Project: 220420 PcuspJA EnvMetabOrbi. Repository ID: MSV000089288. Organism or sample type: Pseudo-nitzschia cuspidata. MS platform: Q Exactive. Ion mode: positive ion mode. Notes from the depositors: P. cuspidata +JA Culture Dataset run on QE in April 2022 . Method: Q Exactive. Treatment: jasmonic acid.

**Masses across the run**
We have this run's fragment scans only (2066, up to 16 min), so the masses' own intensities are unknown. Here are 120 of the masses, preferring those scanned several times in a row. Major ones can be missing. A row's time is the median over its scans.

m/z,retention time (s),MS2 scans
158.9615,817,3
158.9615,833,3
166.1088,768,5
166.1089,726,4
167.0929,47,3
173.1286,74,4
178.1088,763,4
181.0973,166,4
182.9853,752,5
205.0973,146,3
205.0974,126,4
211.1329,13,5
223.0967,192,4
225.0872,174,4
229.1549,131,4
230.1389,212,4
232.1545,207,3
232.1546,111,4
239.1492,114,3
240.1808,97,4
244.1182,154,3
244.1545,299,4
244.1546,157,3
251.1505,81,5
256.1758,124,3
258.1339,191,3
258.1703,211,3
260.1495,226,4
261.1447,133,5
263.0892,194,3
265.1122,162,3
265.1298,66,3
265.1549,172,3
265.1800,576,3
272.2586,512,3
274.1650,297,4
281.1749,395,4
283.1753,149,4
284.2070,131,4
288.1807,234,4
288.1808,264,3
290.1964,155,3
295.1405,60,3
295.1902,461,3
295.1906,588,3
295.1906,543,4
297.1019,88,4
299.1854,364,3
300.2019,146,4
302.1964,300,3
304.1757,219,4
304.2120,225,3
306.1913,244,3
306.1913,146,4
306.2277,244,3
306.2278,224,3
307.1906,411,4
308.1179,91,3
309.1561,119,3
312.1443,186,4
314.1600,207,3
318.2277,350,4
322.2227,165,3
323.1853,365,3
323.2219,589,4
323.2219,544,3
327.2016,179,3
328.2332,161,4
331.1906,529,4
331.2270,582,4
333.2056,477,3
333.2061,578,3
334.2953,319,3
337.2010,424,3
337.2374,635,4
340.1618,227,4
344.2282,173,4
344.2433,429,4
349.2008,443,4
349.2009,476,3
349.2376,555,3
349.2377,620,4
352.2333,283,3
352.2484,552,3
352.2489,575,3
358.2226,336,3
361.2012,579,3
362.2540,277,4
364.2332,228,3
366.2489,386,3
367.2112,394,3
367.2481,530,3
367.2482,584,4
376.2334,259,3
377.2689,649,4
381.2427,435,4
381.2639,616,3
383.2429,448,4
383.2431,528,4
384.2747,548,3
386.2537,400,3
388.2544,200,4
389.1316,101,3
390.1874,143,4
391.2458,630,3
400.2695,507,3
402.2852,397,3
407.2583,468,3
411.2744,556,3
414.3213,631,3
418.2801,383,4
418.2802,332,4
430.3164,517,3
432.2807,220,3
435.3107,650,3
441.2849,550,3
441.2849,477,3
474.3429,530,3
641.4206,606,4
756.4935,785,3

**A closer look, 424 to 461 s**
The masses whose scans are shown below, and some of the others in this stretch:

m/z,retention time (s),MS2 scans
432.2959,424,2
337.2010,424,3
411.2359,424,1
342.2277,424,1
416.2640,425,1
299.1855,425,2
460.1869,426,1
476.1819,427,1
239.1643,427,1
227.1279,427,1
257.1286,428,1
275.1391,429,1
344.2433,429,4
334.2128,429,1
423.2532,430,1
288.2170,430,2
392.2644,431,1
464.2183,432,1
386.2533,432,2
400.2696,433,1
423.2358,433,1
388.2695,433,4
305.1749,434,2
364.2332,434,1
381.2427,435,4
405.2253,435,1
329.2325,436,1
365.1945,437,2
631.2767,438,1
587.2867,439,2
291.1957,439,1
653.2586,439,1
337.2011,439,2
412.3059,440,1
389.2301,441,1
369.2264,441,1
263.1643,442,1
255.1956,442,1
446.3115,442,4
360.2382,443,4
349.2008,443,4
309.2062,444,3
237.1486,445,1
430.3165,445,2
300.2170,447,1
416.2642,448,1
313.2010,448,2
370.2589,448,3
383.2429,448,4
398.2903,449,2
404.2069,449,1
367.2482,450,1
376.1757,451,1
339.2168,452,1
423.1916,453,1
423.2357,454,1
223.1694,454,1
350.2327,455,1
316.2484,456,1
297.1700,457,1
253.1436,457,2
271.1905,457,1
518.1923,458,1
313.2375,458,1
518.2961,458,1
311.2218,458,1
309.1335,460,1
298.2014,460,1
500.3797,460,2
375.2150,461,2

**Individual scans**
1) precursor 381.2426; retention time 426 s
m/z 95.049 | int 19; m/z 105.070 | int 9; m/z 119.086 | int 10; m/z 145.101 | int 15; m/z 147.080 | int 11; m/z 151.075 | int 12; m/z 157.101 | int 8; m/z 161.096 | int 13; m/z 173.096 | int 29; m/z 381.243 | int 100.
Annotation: Ion formula C25H33O3+; adduct and structure open.
Assigned peaks: 381.243: precursor | 173.096: C12H13O+ | 161.096: C11H13O+ | 157.101: C12H13+ | 151.075: C9H11O2+ | 147.080: C10H11O+ | 145.101: C11H13+ | 119.086: C9H11+ | 105.070: C8H9+ | 95.049: C6H7O+

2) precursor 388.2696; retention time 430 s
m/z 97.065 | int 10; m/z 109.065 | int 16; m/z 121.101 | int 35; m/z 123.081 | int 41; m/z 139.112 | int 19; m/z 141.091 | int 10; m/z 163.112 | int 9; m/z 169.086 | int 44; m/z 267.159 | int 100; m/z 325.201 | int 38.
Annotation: C20H38NO6+; most likely C20H34O6 as [M+NH4]+. No structure assigned. This scan alone may not settle the call.
Assigned peaks: 325.201: C18H29O5+ | 169.086: C9H13O3+ | 163.112: C11H15O+ | 141.091: C8H13O2+ | 139.112: C9H15O+ | 109.065: C7H9O+ | 97.065: C6H9O+

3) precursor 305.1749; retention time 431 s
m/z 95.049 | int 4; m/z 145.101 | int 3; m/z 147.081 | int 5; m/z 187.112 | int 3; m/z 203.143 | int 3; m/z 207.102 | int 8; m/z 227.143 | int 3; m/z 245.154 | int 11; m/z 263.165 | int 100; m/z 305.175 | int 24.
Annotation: Ion formula C18H25O4+; adduct and structure open.
Assigned peaks: 305.175: precursor | 263.165: C16H23O3+ (loss of C2H2O) | 245.154: C16H21O2+ (loss of C2H4O2) | 207.102: C12H15O3+ (loss of C6H10O) | 147.081: C10H11O+

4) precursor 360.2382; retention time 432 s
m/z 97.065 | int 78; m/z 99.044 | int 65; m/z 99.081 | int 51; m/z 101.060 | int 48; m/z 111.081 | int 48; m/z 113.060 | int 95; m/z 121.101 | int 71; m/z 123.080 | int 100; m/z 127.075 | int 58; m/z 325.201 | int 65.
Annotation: C18H34NO6+; most likely C18H30O6 as [M+NH4]+. No structure assigned.
Assigned peaks: 325.201: C18H29O5+ (loss of H2O + NH3) | 127.075: C7H11O2+ | 113.060: C6H9O2+ | 111.081: C7H11O+ | 101.060: C5H9O2+ | 99.081: C6H11O+ | 99.044: C5H7O2+ | 97.065: C6H9O+

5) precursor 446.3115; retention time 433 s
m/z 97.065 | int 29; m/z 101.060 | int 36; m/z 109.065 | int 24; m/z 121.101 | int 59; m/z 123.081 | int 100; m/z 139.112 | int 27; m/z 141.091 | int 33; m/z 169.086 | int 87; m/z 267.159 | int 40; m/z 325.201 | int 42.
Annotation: Candidate ion formulas, none certain: C23H44NO7+ 0.55. If C23H44NO7+: fragment formulas: 169.086 C9H13O3+, 141.091 C8H13O2+, 139.112 C9H15O+, 109.065 C7H9O+, 101.060 C5H9O2+, 97.065 C6H9O+.

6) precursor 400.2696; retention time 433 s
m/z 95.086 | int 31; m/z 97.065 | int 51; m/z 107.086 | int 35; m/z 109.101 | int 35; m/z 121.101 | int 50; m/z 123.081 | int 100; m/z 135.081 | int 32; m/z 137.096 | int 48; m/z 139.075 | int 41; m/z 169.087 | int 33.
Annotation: Ion formula C21H38NO6+; adduct and structure open.
Assigned peaks: 169.087: C9H13O3+ | 139.075: C8H11O2+ | 135.081: C9H11O+ | 109.101: C8H13+ | 107.086: C8H11+ | 97.065: C6H9O+ | 95.086: C7H11+

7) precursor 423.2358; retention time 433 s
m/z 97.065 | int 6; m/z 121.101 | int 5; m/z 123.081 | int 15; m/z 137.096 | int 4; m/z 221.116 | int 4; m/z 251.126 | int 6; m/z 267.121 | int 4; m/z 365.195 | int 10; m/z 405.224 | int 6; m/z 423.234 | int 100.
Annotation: Tentative composition C21H36NaO7+.
Assigned peaks: 423.234: precursor | 405.224: C21H34NaO6+ (loss of H2O) | 365.195: C18H30NaO6+ (loss of C3H6O) | 267.121: C12H20NaO5+ | 251.126: C12H20NaO4+ | 221.116: C11H18NaO3+ | 97.065: C6H9O+

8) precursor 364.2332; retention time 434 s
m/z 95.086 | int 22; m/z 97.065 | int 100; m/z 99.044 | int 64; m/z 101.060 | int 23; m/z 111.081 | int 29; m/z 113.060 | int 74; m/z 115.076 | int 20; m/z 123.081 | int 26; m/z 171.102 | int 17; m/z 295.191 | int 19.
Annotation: C17H34NO7+; most likely C17H30O7 as [M+NH4]+. No structure assigned.
Assigned peaks: 171.102: C9H15O3+ | 115.076: C6H11O2+ | 113.060: C6H9O2+ | 111.081: C7H11O+ | 101.060: C5H9O2+ | 99.044: C5H7O2+ | 97.065: C6H9O+ | 95.086: C7H11+

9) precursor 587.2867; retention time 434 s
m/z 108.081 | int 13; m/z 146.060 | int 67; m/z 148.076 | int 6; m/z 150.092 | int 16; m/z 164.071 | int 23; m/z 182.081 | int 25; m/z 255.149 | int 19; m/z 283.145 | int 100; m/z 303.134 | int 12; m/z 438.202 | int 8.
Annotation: C33H39N4O6+; most likely C33H38N4O6 as [M+H]+. No structure assigned. Likely class: Tetrapyrroles and derivatives.
Assigned peaks: 438.202: C24H28N3O5+ | 303.134: C16H19N2O4+ | 283.145: C17H19N2O2+ | 255.149: C16H19N2O+ | 182.081: C9H12NO3+ | 164.071: C9H10NO2+ | 150.092: C9H12NO+ | 148.076: C9H10NO+ | 146.060: C9H8NO+ | 108.081: C7H10N+
Ranked candidates for C33H38N4O6 [M+H]+: C=CC1=C(C)C(Cc2[nH]c(C3CC(=O)c4c3[nH]c(Cc3[nH]c(C=O)c(C)c3CCO)c4C)c(CCC(=O)O)c2C)NC1=O (12%) | other (88%)

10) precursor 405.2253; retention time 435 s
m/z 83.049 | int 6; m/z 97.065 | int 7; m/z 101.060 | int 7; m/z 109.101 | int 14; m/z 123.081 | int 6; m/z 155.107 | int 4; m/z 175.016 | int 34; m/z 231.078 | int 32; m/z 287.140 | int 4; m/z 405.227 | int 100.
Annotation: C21H34NaO6+; most likely C21H34O6 as [M+Na]+. No structure assigned. Another ion of the same compound would help confirm this.
Assigned peaks: 405.227: precursor | 155.107: C9H15O2+ | 109.101: C8H13+ | 101.060: C5H9O2+ | 97.065: C6H9O+ | 83.049: C5H7O+

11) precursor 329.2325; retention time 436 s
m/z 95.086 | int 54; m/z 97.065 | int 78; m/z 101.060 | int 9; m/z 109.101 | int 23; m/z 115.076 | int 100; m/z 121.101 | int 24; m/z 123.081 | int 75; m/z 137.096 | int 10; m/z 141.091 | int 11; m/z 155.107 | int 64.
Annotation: Ion formula C18H33O5+; adduct and structure open.
Assigned peaks: 155.107: C9H15O2+ | 141.091: C8H13O2+ | 115.076: C6H11O2+ | 109.101: C8H13+ | 101.060: C5H9O2+ | 97.065: C6H9O+ | 95.086: C7H11+

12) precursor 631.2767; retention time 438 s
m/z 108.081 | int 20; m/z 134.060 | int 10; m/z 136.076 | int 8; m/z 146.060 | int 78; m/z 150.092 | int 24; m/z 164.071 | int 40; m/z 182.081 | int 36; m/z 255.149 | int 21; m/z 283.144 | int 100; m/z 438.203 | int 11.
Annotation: C34H39N4O8+; most likely C34H38N4O8 as [M+H]+. No structure assigned. Likely class: Tetrapyrroles and derivatives.
Assigned peaks: 438.203: C24H28N3O5+ | 283.144: C17H19N2O2+ | 255.149: C16H19N2O+ | 182.081: C9H12NO3+ | 164.071: C9H10NO2+ | 150.092: C9H12NO+ | 146.060: C9H8NO+ | 136.076: C8H10NO+ | 134.060: C8H8NO+ | 108.081: C7H10N+
Ranked candidates for C34H38N4O8 [M+H]+: Brassica napus non-fluorescent chlorophyll catabolite 3, C=CC1=C(C)C(Cc2[nH]c(C3c4[nH]c(Cc5[nH]c(C=O)c(C)c5CCO)c(C)c4C(=O)C3C(=O)O)c(CCC(=O)O)c2C)NC1=O (13%) | CCc1c(Cc2[nH]c3c(c2C)C(=O)C(C(=O)O)C3c2[nH]c(CC3NC(=O)C(C4CO4)=C3C)c(C)c2CCC(=O)O)[nH]c(C=O)c1C (in silico) (11%) | other (76%)

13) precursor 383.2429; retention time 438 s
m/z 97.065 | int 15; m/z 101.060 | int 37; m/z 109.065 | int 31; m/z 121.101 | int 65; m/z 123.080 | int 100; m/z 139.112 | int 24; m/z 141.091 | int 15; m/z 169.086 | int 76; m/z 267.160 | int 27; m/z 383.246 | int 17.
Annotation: Ion formula C21H35O6+; adduct and structure open.
Assigned peaks: 383.246: precursor | 267.160: C15H23O4+ | 169.086: C9H13O3+ | 141.091: C8H13O2+ | 139.112: C9H15O+ | 109.065: C7H9O+ | 101.060: C5H9O2+ | 97.065: C6H9O+

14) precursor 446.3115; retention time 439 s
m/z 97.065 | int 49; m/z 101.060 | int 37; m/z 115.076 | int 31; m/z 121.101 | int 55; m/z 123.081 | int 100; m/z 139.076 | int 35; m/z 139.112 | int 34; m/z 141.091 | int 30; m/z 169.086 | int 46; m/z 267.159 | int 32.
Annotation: Candidate ion formulas, none certain: C23H44NO7+ 0.79. If C23H44NO7+: assigned ions: 169.086 C9H13O3+, 141.091 C8H13O2+, 139.112 C9H15O+, 139.076 C8H11O2+, 115.076 C6H11O2+, 101.060 C5H9O2+, 97.065 C6H9O+.

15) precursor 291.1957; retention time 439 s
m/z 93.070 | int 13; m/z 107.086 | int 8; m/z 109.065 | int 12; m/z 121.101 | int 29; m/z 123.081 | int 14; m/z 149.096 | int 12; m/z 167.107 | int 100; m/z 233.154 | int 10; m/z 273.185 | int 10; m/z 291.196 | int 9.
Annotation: Ion formula C18H27O3+; adduct and structure open.
Assigned peaks: 291.196: precursor | 273.185: C18H25O2+ (loss of H2O) | 233.154: C15H21O2+ (loss of C3H6O) | 167.107: C10H15O2+ | 149.096: C10H13O+ | 109.065: C7H9O+ | 107.086: C8H11+ | 93.070: C7H9+

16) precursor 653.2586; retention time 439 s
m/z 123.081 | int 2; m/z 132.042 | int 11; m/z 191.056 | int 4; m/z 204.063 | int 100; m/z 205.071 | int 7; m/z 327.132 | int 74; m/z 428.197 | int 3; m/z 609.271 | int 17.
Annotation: Comes out with scan 12, and together they fit one molecule, C34H38N4O8, as [M+H]+ there and [M+Na]+ here. So this ion is probably C34H38N4NaO8+.
Assigned peaks: 327.132: C16H20N2NaO4+ | 205.071: C8H13O6+ | 204.063: C9H11NNaO3+ | 132.042: C6H7NNaO+

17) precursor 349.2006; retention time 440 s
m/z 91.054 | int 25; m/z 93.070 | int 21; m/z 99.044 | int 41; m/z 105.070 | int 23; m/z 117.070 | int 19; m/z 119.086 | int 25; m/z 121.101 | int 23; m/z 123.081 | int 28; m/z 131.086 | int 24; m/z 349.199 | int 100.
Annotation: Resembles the [M+H]+ spectrum of 7-ethenyl-1,4a,7-trimethyl-6-oxo-2,3,4,8,8a,9,10,10a-octahydrophenanthrene-1-carboxylic acid (C=CC1(C)CC2CCC3C(C)(C(=O)O)CCCC3(C)C2=CC1=O, m/z 317.2111); the precursor differs by +O2. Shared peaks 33, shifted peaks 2. Formula C20H28O5, [M+H]+. Probably two more oxygens; the site is not known. The scaffold is a hypothesis.
Assigned peaks: 349.199: precursor | 131.086: C10H11+ | 119.086: C9H11+ | 117.070: C9H9+ | 105.070: C8H9+ | 99.044: C5H7O2+ | 93.070: C7H9+ | 91.054: C7H7+

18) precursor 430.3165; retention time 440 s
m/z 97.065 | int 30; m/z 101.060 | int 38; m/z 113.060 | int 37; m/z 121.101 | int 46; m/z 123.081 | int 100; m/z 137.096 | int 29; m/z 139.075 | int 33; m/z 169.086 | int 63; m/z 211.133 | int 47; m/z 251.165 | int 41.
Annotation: Ion formula C23H44NO6+; adduct and structure open. Another ion of the same compound would help confirm this.
Assigned peaks: 211.133: C12H19O3+ | 169.086: C9H13O3+ | 139.075: C8H11O2+ | 113.060: C6H9O2+ | 101.060: C5H9O2+ | 97.065: C6H9O+

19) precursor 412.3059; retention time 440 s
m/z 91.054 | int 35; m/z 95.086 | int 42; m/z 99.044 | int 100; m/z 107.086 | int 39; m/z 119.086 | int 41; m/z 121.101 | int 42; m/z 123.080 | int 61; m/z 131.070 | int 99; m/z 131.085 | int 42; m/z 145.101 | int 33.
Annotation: C23H42NO5+; most likely C23H38O5 as [M+NH4]+. No structure assigned.
Assigned peaks: 145.101: C11H13+ | 131.085: C10H11+ | 131.070: C6H11O3+ | 119.086: C9H11+ | 107.086: C8H11+ | 99.044: C5H7O2+ | 95.086: C7H11+ | 91.054: C7H7+

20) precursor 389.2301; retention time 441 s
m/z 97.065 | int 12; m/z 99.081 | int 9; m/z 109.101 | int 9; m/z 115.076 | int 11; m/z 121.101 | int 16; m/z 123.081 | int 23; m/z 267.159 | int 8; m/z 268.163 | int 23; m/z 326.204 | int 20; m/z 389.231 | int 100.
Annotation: Tentative composition C21H34NaO5+. This spectrum alone may not be enough to confirm it.
Assigned peaks: 389.231: precursor | 267.159: C15H23O4+ | 115.076: C6H11O2+ | 109.101: C8H13+ | 99.081: C6H11O+ | 97.065: C6H9O+

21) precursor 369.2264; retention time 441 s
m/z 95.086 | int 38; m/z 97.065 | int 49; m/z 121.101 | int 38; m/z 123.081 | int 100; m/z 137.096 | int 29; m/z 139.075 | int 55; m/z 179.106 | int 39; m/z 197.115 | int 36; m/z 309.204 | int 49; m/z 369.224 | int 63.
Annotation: Small ions: 97.065 C6H9O+, 95.086 C7H11+.

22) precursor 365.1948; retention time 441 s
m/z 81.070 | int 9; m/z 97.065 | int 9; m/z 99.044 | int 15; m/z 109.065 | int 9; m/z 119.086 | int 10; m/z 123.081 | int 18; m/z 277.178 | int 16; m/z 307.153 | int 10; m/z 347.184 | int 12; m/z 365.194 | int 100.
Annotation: C18H30NaO6+; most likely C18H30O6 as [M+Na]+. No structure assigned. Another ion of the same compound would help confirm this.
Assigned peaks: 365.194: precursor | 347.184: C18H28NaO5+ (loss of H2O) | 307.153: C15H24NaO5+ (loss of C3H6O) | 277.178: C15H26NaO3+ (loss of C3H4O3) | 119.086: C9H11+ | 109.065: C7H9O+ | 99.044: C5H7O2+ | 97.065: C6H9O+ | 81.070: C6H9+

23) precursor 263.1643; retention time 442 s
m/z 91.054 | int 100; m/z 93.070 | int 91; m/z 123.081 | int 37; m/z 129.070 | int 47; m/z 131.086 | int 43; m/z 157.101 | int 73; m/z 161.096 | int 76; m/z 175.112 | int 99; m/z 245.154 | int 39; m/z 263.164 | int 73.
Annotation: Ion formula C16H23O3+; adduct and structure open.
Assigned peaks: 263.164: precursor | 245.154: C16H21O2+ (loss of H2O) | 175.112: C12H15O+ (loss of C4H8O2) | 161.096: C11H13O+ | 157.101: C12H13+ | 131.086: C10H11+ | 129.070: C10H9+ | 93.070: C7H9+ | 91.054: C7H7+

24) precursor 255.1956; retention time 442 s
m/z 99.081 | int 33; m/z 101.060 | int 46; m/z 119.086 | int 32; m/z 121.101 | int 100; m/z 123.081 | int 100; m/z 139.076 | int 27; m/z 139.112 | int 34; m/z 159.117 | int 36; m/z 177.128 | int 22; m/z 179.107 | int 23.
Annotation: C15H27O3+; most likely C15H26O3 as [M+H]+. No structure assigned.
Assigned peaks: 177.128: C12H17O+ | 139.112: C9H15O+ | 139.076: C8H11O2+ | 119.086: C9H11+ | 101.060: C5H9O2+ | 99.081: C6H11O+

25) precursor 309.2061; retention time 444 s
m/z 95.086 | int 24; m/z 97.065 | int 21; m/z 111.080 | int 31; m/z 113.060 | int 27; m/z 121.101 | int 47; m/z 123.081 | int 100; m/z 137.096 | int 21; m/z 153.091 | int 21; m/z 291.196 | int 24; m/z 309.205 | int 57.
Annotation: Ion formula C18H29O4+; adduct and structure open.
Assigned peaks: 309.205: precursor | 291.196: C18H27O3+ (loss of H2O) | 153.091: C9H13O2+ | 113.060: C6H9O2+ | 111.080: C7H11O+ | 97.065: C6H9O+ | 95.086: C7H11+

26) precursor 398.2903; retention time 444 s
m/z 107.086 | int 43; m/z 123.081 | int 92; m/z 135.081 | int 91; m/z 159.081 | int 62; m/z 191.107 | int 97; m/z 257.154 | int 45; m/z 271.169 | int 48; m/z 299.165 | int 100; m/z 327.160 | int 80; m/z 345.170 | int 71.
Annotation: Tentative composition C22H40NO5+.
Assigned peaks: 191.107: C12H15O2+ | 159.081: C11H11O+ | 135.081: C9H11O+ | 107.086: C8H11+

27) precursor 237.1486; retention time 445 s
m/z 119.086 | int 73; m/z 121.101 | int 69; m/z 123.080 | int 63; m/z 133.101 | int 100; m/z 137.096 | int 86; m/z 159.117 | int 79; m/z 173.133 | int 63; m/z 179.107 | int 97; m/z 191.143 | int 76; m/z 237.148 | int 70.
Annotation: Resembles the [M+H-2H2O]+ spectrum of Dihydroartemisinin (CC1CCC2C(C)C(O)OC3OC4(C)CCC1C32OO4, m/z 249.1485); the precursor differs by -C. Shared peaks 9, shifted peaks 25. That gives C14H21O3+. The scaffold is a hypothesis.
Assigned peaks: 237.148: precursor | 191.143: C13H19O+ (loss of CH2O2) | 179.107: C11H15O2+ (loss of C3H6O) | 173.133: C13H17+ (loss of CH2O2 + H2O) | 119.086: C9H11+

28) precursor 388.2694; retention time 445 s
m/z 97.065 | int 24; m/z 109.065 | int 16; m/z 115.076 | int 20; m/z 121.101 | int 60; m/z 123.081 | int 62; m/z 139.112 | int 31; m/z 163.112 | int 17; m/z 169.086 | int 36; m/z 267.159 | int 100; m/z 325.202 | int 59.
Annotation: C20H38NO6+; most likely C20H34O6 as [M+NH4]+. No structure assigned. This scan alone may not settle the call.
Assigned peaks: 325.202: C18H29O5+ | 169.086: C9H13O3+ | 163.112: C11H15O+ | 139.112: C9H15O+ | 115.076: C6H11O2+ | 109.065: C7H9O+ | 97.065: C6H9O+

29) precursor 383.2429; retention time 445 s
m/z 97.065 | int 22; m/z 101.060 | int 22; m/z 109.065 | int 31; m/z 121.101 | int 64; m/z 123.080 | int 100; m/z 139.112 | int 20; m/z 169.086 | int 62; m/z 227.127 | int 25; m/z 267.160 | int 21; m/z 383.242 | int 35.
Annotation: C21H35O6+; most likely C21H34O6 as [M+H]+. No structure assigned.
Assigned peaks: 383.242: precursor | 267.160: C15H23O4+ | 227.127: C12H19O4+ | 169.086: C9H13O3+ | 139.112: C9H15O+ | 109.065: C7H9O+ | 101.060: C5H9O2+ | 97.065: C6H9O+

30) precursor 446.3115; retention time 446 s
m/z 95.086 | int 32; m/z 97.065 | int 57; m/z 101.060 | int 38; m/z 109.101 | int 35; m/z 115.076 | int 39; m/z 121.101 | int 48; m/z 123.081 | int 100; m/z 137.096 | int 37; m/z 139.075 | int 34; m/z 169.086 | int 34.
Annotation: Candidate ion formulas, none certain: C23H44NO7+ 0.87. If C23H44NO7+: fragments: 169.086 C9H13O3+, 139.075 C8H11O2+, 115.076 C6H11O2+, 109.101 C8H13+, 101.060 C5H9O2+, 97.065 C6H9O+, 95.086 C7H11+.

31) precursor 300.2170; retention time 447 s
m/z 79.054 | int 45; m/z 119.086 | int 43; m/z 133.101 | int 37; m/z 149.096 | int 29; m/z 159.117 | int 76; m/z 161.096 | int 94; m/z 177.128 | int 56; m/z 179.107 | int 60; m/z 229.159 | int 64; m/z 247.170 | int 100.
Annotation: C16H30NO4+; most likely C16H26O4 as [M+NH4]+. No structure assigned.
Assigned peaks: 247.170: C16H23O2+ (loss of 2 H2O + NH3) | 229.159: C16H21O+ | 161.096: C11H13O+ | 149.096: C10H13O+ | 119.086: C9H11+ | 79.054: C6H7+

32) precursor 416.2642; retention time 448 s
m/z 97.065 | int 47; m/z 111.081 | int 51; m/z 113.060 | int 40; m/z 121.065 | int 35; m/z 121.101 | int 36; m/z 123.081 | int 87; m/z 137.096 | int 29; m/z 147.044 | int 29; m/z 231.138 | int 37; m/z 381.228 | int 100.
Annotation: C21H38NO7+; most likely C21H34O7 as [M+NH4]+. No structure assigned.
Assigned peaks: 381.228: C21H33O6+ (loss of H2O + NH3) | 147.044: C9H7O2+ | 121.065: C8H9O+ | 113.060: C6H9O2+ | 111.081: C7H11O+ | 97.065: C6H9O+

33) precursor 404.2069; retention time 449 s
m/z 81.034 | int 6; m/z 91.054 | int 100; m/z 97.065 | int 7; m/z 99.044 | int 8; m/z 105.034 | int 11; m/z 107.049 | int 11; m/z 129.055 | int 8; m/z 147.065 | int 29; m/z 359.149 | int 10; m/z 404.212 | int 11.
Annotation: Ion formula C22H30NO6+; adduct and structure open.
Assigned peaks: 404.212: precursor | 359.149: C20H23O6+ (loss of C2H7N) | 147.065: C6H11O4+ | 129.055: C6H9O3+ | 107.049: C7H7O+ | 105.034: C7H5O+ | 99.044: C5H7O2+ | 97.065: C6H9O+ | 91.054: C7H7+ | 81.034: C5H5O+

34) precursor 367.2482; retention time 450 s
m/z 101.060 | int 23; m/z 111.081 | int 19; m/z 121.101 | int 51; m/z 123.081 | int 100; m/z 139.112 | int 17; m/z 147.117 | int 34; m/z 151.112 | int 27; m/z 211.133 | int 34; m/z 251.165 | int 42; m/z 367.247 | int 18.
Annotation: Ion formula C21H35O5+; adduct and structure open.
Assigned peaks: 367.247: precursor | 251.165: C15H23O3+ | 211.133: C12H19O3+ | 151.112: C10H15O+ | 147.117: C11H15+ | 139.112: C9H15O+ | 111.081: C7H11O+ | 101.060: C5H9O2+

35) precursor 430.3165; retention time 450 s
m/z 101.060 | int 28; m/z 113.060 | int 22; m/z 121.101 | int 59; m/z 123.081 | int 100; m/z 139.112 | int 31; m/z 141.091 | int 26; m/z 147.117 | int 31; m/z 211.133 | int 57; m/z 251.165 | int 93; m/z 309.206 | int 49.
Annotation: Tentative composition C23H44NO6+. This spectrum alone may not be enough to confirm it.
Assigned peaks: 211.133: C12H19O3+ | 147.117: C11H15+ | 141.091: C8H13O2+ | 139.112: C9H15O+ | 113.060: C6H9O2+ | 101.060: C5H9O2+

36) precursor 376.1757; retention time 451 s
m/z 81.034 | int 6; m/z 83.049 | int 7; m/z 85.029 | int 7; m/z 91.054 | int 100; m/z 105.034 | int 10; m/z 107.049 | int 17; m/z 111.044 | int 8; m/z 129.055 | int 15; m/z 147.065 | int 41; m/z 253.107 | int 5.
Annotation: C20H26NO6+; most likely C20H22O6 as [M+NH4]+. No structure assigned.
Assigned peaks: 253.107: C13H17O5+ | 147.065: C6H11O4+ | 129.055: C6H9O3+ | 111.044: C6H7O2+ | 107.049: C7H7O+ | 105.034: C7H5O+ | 91.054: C7H7+ | 85.029: C4H5O2+ | 83.049: C5H7O+ | 81.034: C5H5O+
Ranked candidates for C20H22O6 [M+NH4]+: OCC(O)C1OC(c2ccccc2)OC2COC(c3ccccc3)OC21 (15%) | OCC1OC(c2ccccc2)OC2C(CO)OC(c3ccccc3)OC12 (9%) | OCC1OC(c2ccccc2)OCC(O)C2OC(c3ccccc3)OC12 (6%) | OC1COC(c2ccccc2)OCC2OC(c3ccccc3)OC2C1O (5%) | OC1COC(c2ccccc2)OC(C2COC(c3ccccc3)O2)C1O (5%) | other (60%)

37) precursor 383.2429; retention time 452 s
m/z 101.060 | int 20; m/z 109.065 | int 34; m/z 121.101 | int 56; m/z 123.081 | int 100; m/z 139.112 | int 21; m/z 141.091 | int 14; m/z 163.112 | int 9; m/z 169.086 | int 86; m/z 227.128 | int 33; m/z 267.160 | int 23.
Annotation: C21H35O6+; most likely C21H34O6 as [M+H]+. No structure assigned.
Assigned peaks: 267.160: C15H23O4+ | 227.128: C12H19O4+ | 169.086: C9H13O3+ | 163.112: C11H15O+ | 141.091: C8H13O2+ | 139.112: C9H15O+ | 109.065: C7H9O+ | 101.060: C5H9O2+

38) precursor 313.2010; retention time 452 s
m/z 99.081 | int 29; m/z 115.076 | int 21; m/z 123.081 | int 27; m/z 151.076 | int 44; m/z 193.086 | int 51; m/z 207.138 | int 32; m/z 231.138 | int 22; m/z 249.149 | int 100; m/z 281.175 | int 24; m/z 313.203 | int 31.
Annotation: Ion formula C17H29O5+; adduct and structure open.
Assigned peaks: 313.203: precursor | 281.175: C16H25O4+ (loss of CH4O) | 249.149: C15H21O3+ | 231.138: C15H19O2+ | 207.138: C13H19O2+ | 151.076: C9H11O2+ | 115.076: C6H11O2+ | 99.081: C6H11O+

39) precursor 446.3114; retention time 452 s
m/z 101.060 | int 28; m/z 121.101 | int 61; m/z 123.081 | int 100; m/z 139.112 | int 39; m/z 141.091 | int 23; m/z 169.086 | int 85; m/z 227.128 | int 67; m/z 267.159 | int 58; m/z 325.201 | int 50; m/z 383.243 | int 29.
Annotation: Candidate ion formulas, none certain: C23H44NO7+ 0.43. Small ions: 169.086 C9H13O3+, 141.091 C8H13O2+, 139.112 C9H15O+, 101.060 C5H9O2+.

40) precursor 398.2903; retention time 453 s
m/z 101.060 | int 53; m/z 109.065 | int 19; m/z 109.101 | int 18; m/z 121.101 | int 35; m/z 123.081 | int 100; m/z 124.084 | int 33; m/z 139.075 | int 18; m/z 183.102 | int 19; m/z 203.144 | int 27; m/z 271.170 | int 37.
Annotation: C22H40NO5+; most likely C22H36O5 as [M+NH4]+. No structure assigned.
Assigned peaks: 203.144: C14H19O+ | 183.102: C10H15O3+ | 139.075: C8H11O2+ | 109.101: C8H13+ | 109.065: C7H9O+ | 101.060: C5H9O2+

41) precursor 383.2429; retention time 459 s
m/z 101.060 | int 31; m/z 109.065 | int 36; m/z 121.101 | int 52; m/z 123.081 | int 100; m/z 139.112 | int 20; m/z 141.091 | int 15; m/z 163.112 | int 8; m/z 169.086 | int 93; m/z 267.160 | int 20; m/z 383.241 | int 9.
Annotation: Ion formula C21H35O6+; adduct and structure open.
Assigned peaks: 383.241: precursor | 267.160: C15H23O4+ | 169.086: C9H13O3+ | 163.112: C11H15O+ | 141.091: C8H13O2+ | 139.112: C9H15O+ | 109.065: C7H9O+ | 101.060: C5H9O2+

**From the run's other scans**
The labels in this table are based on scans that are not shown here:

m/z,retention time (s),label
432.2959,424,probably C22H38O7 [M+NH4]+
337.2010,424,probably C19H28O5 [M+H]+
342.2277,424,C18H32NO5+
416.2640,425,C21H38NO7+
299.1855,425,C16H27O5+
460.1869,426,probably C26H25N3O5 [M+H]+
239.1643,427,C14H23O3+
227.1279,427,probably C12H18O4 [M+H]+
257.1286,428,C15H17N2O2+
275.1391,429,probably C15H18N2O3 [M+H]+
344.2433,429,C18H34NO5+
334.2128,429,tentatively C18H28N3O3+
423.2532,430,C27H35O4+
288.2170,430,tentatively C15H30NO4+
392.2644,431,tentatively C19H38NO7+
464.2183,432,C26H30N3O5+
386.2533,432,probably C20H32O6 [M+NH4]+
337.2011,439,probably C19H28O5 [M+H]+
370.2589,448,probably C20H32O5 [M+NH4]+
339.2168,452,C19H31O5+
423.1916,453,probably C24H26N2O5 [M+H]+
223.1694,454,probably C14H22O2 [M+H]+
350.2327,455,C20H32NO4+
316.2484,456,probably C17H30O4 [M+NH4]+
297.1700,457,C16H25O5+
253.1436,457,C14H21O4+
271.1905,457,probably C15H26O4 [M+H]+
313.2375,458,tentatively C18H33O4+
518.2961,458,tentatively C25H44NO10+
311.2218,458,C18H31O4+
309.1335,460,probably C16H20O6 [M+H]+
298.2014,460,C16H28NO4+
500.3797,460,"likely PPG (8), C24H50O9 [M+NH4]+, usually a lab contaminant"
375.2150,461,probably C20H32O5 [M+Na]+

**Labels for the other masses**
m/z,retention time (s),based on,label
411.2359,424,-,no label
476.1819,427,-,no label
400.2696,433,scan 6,C21H38NO6+
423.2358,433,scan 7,tentatively C21H36NaO7+
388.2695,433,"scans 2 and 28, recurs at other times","probably C20H34O6 [M+NH4]+ (perhaps background, or a peak's tail)"
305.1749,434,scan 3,C18H25O4+
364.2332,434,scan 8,probably C17H30O7 [M+NH4]+
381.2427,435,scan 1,C25H33O3+
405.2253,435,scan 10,probably C21H34O6 [M+Na]+
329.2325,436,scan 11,C18H33O5+
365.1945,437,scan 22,probably C18H30O6 [M+Na]+
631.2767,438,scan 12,probably C34H38N4O8 [M+H]+
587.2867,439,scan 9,probably C33H38N4O6 [M+H]+
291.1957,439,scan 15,C18H27O3+
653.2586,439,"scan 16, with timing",probably [M+Na]+ of the molecule that gives 631.2767 (C34H38N4O8)
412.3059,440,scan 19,probably C23H38O5 [M+NH4]+
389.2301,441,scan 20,tentatively C21H34NaO5+
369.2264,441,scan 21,no label
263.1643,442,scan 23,C16H23O3+
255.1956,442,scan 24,probably C15H26O3 [M+H]+
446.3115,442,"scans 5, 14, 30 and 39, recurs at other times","no label (perhaps background, or a peak's tail)"
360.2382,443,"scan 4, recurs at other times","probably C18H30O6 [M+NH4]+ (perhaps background, or a peak's tail)"
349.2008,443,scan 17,probably C20H28O5 [M+H]+
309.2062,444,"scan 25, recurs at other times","C18H29O4+ (perhaps background, or a peak's tail)"
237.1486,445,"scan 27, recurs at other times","C14H21O3+ (perhaps background, or a peak's tail)"
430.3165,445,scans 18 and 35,probably C23H44NO6+
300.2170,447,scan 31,probably C16H26O4 [M+NH4]+
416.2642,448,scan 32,probably C21H34O7 [M+NH4]+
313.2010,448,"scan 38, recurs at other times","C17H29O5+ (perhaps background, or a peak's tail)"
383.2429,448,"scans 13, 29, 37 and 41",probably C21H34O6 [M+H]+
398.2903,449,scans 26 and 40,probably C22H36O5 [M+NH4]+
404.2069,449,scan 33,C22H30NO6+
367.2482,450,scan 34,C21H35O5+
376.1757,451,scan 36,probably C20H22O6 [M+NH4]+
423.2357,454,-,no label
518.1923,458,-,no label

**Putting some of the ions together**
- At 438 s, 2 masses probably come from one molecule, C34H38N4O8: 631.2767 [M+H]+ and 653.2586 [M+Na]+.